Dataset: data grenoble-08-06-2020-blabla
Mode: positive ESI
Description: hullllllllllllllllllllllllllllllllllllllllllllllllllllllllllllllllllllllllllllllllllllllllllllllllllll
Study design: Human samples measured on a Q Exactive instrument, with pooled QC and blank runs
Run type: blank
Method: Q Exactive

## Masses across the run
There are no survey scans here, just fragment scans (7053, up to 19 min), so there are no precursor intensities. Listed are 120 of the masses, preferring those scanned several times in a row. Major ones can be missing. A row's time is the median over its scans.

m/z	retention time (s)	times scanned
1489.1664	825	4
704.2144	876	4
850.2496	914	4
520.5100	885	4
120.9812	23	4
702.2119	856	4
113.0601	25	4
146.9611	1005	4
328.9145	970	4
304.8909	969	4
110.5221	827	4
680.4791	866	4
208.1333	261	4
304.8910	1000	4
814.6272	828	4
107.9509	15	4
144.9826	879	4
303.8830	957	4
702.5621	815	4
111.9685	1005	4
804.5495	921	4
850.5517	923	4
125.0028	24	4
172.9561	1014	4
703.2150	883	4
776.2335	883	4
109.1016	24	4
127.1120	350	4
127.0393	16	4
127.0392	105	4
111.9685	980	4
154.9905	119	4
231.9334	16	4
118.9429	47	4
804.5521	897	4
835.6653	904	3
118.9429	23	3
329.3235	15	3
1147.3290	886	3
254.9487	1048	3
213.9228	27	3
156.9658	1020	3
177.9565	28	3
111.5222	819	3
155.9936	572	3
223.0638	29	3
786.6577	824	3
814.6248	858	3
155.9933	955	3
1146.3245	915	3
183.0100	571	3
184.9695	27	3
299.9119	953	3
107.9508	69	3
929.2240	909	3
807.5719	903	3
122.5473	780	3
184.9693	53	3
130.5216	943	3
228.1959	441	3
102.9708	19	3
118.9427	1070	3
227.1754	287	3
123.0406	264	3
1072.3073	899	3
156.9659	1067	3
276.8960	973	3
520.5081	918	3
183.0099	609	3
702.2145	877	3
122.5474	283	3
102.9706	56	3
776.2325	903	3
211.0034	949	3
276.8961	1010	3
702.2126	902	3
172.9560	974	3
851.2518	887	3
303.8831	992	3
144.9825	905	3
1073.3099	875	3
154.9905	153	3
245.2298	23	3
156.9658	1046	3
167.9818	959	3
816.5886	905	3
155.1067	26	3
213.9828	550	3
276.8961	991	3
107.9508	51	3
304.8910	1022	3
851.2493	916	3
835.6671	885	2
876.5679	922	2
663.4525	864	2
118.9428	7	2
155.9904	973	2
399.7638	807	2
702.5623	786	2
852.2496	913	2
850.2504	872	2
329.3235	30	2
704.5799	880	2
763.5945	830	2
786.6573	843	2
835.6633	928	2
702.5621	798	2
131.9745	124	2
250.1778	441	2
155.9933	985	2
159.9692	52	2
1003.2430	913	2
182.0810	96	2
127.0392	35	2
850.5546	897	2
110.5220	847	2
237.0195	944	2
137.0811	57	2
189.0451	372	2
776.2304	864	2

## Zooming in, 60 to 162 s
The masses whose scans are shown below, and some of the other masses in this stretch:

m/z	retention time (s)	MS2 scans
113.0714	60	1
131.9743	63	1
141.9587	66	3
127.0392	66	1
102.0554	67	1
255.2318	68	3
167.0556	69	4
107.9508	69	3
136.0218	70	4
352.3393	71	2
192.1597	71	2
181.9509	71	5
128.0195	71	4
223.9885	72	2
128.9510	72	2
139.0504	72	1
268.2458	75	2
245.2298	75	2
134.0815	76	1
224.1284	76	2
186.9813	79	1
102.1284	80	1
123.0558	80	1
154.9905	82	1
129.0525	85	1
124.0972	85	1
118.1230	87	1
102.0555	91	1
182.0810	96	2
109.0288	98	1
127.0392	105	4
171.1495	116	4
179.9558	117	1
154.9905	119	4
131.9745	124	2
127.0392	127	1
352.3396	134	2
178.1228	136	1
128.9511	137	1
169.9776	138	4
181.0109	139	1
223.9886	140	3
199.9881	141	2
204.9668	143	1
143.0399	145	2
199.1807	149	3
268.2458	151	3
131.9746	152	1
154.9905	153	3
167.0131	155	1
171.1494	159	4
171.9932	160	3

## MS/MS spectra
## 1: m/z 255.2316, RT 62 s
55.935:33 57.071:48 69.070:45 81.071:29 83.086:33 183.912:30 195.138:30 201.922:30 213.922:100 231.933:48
Composition C16H31O2+; not identified further. Confidence 0.99.
Peak formulas, by exact mass:
  57.071 C4H9+ (loss of C12H22O2)
  69.070 C5H9+ (loss of C11H22O2)
  81.071 C6H9+ (loss of C10H22O2)
  83.086 C6H11+ (loss of C10H20O2)

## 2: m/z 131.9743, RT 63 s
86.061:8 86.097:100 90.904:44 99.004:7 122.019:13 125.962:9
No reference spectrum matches. No confident formula.

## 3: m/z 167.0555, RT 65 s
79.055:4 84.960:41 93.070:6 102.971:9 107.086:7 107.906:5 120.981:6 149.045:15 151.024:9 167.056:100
Best ion formula, uncertain: C6H7N4O2+. The call may need more than this one scan.

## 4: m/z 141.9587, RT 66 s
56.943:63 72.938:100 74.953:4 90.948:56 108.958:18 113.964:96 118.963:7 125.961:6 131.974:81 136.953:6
Likely inorganic or metal-containing ion. Confidence 0.80.

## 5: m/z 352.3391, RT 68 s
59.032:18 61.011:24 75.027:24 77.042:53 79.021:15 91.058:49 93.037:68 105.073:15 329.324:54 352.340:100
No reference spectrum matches. No confident formula.

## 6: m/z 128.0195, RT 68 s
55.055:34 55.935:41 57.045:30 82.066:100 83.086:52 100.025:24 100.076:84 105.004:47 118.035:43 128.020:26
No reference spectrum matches. No confident formula. Mass differences fit CO to 100.025.

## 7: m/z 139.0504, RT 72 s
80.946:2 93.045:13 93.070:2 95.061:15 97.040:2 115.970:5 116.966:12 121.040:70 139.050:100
[M+H]+ of Urocanic acid (C6H6N2O2); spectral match. c1(C=CC(=O)O)cnc[nH]1.
Peak formulas, by exact mass:
  93.045 C5H5N2+ (loss of CH2O2)
  95.061 C5H7N2+ (loss of CO2)
  97.040 C4H5N2O+ (loss of C2H2O)
  121.040 C6H5N2O+ (loss of H2O)
  139.050 C6H7N2O2+ precursor

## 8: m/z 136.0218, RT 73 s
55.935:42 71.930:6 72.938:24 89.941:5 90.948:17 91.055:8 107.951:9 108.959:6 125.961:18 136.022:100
Likely inorganic or metal-containing ion. Confidence 0.80.

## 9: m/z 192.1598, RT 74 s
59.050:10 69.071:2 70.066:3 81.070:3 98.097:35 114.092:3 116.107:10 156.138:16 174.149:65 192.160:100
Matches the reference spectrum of Triisopropanolamine. Formula C9H21NO3, ion [M+H]+, structure CC(O)CN(CC(C)O)CC(C)O.
Peak formulas, by exact mass:
  59.050 C3H7O+ (loss of C6H15NO2)
  81.070 C6H9+
  98.097 C6H12N+
  114.092 C6H12NO+
  116.107 C6H14NO+ (loss of C3H8O2)
  156.138 C9H18NO+ (loss of 2 H2O)
  174.149 C9H20NO2+ (loss of H2O)
  192.160 C9H22NO3+ precursor

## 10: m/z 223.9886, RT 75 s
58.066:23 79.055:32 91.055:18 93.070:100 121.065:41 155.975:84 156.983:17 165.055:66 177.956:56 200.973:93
Likely inorganic or metal-containing ion. This scan alone may not settle the call. Confidence 0.77.

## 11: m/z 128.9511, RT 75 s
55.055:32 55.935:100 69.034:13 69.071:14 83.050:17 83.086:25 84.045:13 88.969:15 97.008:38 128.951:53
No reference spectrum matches. No confident formula.

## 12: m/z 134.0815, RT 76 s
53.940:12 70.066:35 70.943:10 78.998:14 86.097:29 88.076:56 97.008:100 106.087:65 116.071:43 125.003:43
Composition C5H12NO3+; not identified further.

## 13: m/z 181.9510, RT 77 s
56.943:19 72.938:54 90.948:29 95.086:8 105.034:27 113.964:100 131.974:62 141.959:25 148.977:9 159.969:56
Likely inorganic or metal-containing ion. Confidence 0.80.

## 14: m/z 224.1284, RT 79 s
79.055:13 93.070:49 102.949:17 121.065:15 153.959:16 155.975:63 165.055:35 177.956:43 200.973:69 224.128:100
Best ion formula, uncertain: C12H18NO3+. This scan alone may not settle the call.

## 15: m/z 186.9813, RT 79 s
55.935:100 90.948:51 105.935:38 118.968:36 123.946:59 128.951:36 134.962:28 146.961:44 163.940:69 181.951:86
Likely inorganic or metal-containing ion. Confidence 0.80.

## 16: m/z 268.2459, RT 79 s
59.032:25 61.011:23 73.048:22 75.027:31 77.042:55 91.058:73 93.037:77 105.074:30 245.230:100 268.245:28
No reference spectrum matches. No confident formula.

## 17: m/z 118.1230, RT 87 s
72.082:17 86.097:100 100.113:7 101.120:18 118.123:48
Composition C6H16NO+; not identified further. Confidence 0.94.
Peak formulas, by exact mass:
  72.082 C4H10N+ (loss of C2H6O)
  86.097 C5H12N+ (loss of CH4O)
  100.113 C6H14N+ (loss of H2O)
  118.123 C6H16NO+ precursor
Chance of each structure for C6H15NO [M+H]+:
  N,N-diethylethanamine oxide, CC[N+]([O-])(CC)CC (0.34)
  other (0.66)

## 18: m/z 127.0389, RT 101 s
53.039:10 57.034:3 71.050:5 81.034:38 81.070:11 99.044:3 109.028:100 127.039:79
Level 3: related to the [M+H-H2O]+ ion of 3,4-dihydroxyphenylglycol, OCC(O)c1ccc(O)c(O)c1, with -C2H2 (-26.0157 Da). Ion formula C6H7O3+. The scaffold is a hypothesis.
Peak formulas, by exact mass:
  53.039 C4H5+ (loss of C2H2O3)
  57.034 C3H5O+ (loss of C3H2O2)
  71.050 C4H7O+ (loss of C2O2)
  81.034 C5H5O+ (loss of CH2O2)
  99.044 C5H7O2+ (loss of CO)
  109.028 C6H5O2+ (loss of H2O)
  127.039 C6H7O3+ precursor

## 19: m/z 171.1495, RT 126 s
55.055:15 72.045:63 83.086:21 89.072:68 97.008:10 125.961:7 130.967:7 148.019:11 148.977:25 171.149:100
Ion C9H19N2O+, likely [M+H]+ of C9H18N2O; structure open. Confidence 0.94.
Peak formulas, by exact mass:
  55.055 C4H7+ (loss of C5H12N2O)
  72.045 C3H6NO+ (loss of C6H13N)
  83.086 C6H11+ (loss of C3H8N2O)
  89.072 C3H9N2O+ (loss of C6H10)
  171.149 C9H19N2O+ precursor
Chance of each structure for C9H18N2O [M+H]+:
  3-Cyclohexyl-1,1-dimethylurea, CN(C)C(=O)NC1CCCCC1 (0.26)
  other (0.74)

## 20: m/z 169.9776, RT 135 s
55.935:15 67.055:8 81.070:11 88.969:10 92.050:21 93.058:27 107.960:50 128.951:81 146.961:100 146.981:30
Likely inorganic or metal-containing ion. Confidence 0.80.

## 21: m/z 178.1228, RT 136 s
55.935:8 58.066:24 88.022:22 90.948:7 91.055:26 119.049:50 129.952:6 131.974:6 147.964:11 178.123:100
Best ion formula, uncertain: C11H16NO+. The call may need more than this one scan. Confidence 0.80.
Peak formulas, by exact mass:
  58.066 C3H8N+ (loss of C8H8O)
  91.055 C7H7+ (loss of C4H9NO)
  119.049 C8H7O+ (loss of C3H9N)
  178.123 C11H16NO+ precursor
Chance of each structure for C11H16NO [M]+:
  (2-formylphenyl)methyl-trimethylazanium, C[N+](C)(C)Cc1ccccc1C=O (0.20)
  trimethyl(phenacyl)azanium, C[N+](C)(C)CC(=O)c1ccccc1 (0.12)
  (3-formylphenyl)methyl-trimethylazanium, C[N+](C)(C)Cc1cccc(C=O)c1 (0.08)
  (4-formylphenyl)methyl-trimethylazanium, C[N+](C)(C)Cc1ccc(C=O)cc1 (0.05)
  other (0.55)

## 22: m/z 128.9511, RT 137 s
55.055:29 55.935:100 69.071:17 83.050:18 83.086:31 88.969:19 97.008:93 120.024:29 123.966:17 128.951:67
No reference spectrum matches. No confident formula.

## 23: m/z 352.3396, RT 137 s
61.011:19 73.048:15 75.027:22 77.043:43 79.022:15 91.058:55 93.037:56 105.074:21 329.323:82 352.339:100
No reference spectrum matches. No confident formula.

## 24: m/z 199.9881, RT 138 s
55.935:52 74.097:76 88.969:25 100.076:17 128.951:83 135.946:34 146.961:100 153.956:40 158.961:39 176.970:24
Likely inorganic or metal-containing ion. Confidence 0.80.

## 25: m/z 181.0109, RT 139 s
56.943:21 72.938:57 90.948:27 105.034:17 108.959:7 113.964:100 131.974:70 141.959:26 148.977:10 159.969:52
Likely inorganic or metal-containing ion. Confidence 0.65.

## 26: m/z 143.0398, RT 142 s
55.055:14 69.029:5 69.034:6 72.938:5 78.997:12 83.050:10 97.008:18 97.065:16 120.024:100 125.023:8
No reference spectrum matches. No confident formula.

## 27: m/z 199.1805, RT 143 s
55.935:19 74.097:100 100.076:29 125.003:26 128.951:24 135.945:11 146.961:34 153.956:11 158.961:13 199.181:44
Best ion formula, uncertain: C11H23N2O+.

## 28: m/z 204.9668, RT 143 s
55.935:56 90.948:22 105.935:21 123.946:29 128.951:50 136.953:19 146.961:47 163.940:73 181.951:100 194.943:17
Likely inorganic or metal-containing ion. Confidence 0.80.

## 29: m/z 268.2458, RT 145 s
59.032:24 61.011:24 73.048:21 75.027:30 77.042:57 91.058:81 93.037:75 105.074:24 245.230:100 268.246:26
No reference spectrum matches. No confident formula.

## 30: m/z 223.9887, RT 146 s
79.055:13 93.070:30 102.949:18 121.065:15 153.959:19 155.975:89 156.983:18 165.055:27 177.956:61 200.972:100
Likely inorganic or metal-containing ion. Confidence 0.80.

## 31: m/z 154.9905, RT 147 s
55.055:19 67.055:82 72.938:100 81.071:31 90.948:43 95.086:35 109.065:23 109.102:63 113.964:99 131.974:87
Likely iron adduct ion: FeC4H7N2O+. Confidence 0.95.

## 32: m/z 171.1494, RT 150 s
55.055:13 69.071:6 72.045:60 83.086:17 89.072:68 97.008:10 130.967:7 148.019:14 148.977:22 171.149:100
Ion C9H19N2O+, likely [M+H]+ of C9H18N2O; structure open. Confidence 0.94.
Peak formulas, by exact mass:
  55.055 C4H7+ (loss of C5H12N2O)
  69.071 C5H9+ (loss of C4H10N2O)
  72.045 C3H6NO+ (loss of C6H13N)
  83.086 C6H11+ (loss of C3H8N2O)
  89.072 C3H9N2O+ (loss of C6H10)
  171.149 C9H19N2O+ precursor
Chance of each structure for C9H18N2O [M+H]+:
  3-Cyclohexyl-1,1-dimethylurea, CN(C)C(=O)NC1CCCCC1 (0.26)
  other (0.74)

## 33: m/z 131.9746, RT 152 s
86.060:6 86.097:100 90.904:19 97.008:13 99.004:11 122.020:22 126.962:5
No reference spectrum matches. No confident formula.

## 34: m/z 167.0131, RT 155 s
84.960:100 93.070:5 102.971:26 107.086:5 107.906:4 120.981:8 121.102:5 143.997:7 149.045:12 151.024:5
Likely calcium adduct ion: CaC5H7N2O2+. Confidence 0.83.

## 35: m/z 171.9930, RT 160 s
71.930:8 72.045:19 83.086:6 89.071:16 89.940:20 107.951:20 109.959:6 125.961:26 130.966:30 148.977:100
Likely inorganic or metal-containing ion. Confidence 0.80.

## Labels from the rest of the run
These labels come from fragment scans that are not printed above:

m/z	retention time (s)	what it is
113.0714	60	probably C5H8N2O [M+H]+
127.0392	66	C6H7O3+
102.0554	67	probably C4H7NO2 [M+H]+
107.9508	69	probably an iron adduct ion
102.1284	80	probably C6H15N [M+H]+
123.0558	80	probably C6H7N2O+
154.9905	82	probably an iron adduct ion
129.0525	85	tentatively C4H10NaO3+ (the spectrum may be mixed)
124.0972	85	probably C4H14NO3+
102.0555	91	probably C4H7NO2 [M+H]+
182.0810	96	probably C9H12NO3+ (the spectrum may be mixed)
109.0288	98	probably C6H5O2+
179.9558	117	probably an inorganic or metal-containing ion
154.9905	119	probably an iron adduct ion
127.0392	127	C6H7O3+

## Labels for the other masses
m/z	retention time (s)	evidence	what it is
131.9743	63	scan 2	unknown
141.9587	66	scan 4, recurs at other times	probably an inorganic or metal-containing ion (perhaps background, or a peak's tail)
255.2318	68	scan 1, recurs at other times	C16H31O2+ (perhaps background, or a peak's tail)
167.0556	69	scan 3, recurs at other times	tentatively C6H7N4O2+ (perhaps background, or a peak's tail)
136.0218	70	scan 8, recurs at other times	probably an inorganic or metal-containing ion (perhaps background, or a peak's tail)
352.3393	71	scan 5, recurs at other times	unknown (perhaps background, or a peak's tail)
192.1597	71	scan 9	putatively Triisopropanolamine, C9H21NO3 [M+H]+, usually a lab contaminant
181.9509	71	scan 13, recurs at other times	probably an inorganic or metal-containing ion (perhaps background, or a peak's tail)
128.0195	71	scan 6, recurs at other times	unknown (perhaps background, or a peak's tail)
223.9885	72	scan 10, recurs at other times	probably an inorganic or metal-containing ion (perhaps background, or a peak's tail)
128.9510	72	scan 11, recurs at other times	unknown (perhaps background, or a peak's tail)
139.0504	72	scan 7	putatively Urocanic acid, C6H6N2O2 [M+H]+
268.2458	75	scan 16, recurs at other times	unknown (perhaps background, or a peak's tail)
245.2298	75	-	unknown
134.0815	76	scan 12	probably C5H12NO3+
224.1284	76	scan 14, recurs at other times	tentatively C12H18NO3+ (perhaps background, or a peak's tail)
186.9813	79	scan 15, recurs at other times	probably an inorganic or metal-containing ion (perhaps background, or a peak's tail)
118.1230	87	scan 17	C6H16NO+
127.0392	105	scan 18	C6H7O3+
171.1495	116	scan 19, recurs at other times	probably C9H18N2O [M+H]+ (perhaps background, or a peak's tail)
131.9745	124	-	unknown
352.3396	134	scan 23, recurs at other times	unknown (perhaps background, or a peak's tail)
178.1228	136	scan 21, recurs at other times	tentatively C11H16NO+ (perhaps background, or a peak's tail)
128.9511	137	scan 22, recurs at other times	unknown (perhaps background, or a peak's tail)
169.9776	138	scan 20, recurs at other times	probably an inorganic or metal-containing ion (perhaps background, or a peak's tail)
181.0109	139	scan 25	probably an inorganic or metal-containing ion
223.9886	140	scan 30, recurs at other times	probably an inorganic or metal-containing ion (perhaps background, or a peak's tail)
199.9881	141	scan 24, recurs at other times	probably an inorganic or metal-containing ion (perhaps background, or a peak's tail)
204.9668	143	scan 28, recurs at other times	probably an inorganic or metal-containing ion (perhaps background, or a peak's tail)
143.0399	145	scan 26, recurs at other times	unknown (perhaps background, or a peak's tail)
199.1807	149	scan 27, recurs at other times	tentatively C11H23N2O+ (perhaps background, or a peak's tail)
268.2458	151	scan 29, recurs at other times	unknown (perhaps background, or a peak's tail)
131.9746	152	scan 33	unknown
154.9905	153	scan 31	probably an iron adduct ion
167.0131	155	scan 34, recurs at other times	probably a calcium adduct ion (perhaps background, or a peak's tail)
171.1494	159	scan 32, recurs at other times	probably C9H18N2O [M+H]+ (perhaps background, or a peak's tail)
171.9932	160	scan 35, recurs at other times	probably an inorganic or metal-containing ion (perhaps background, or a peak's tail)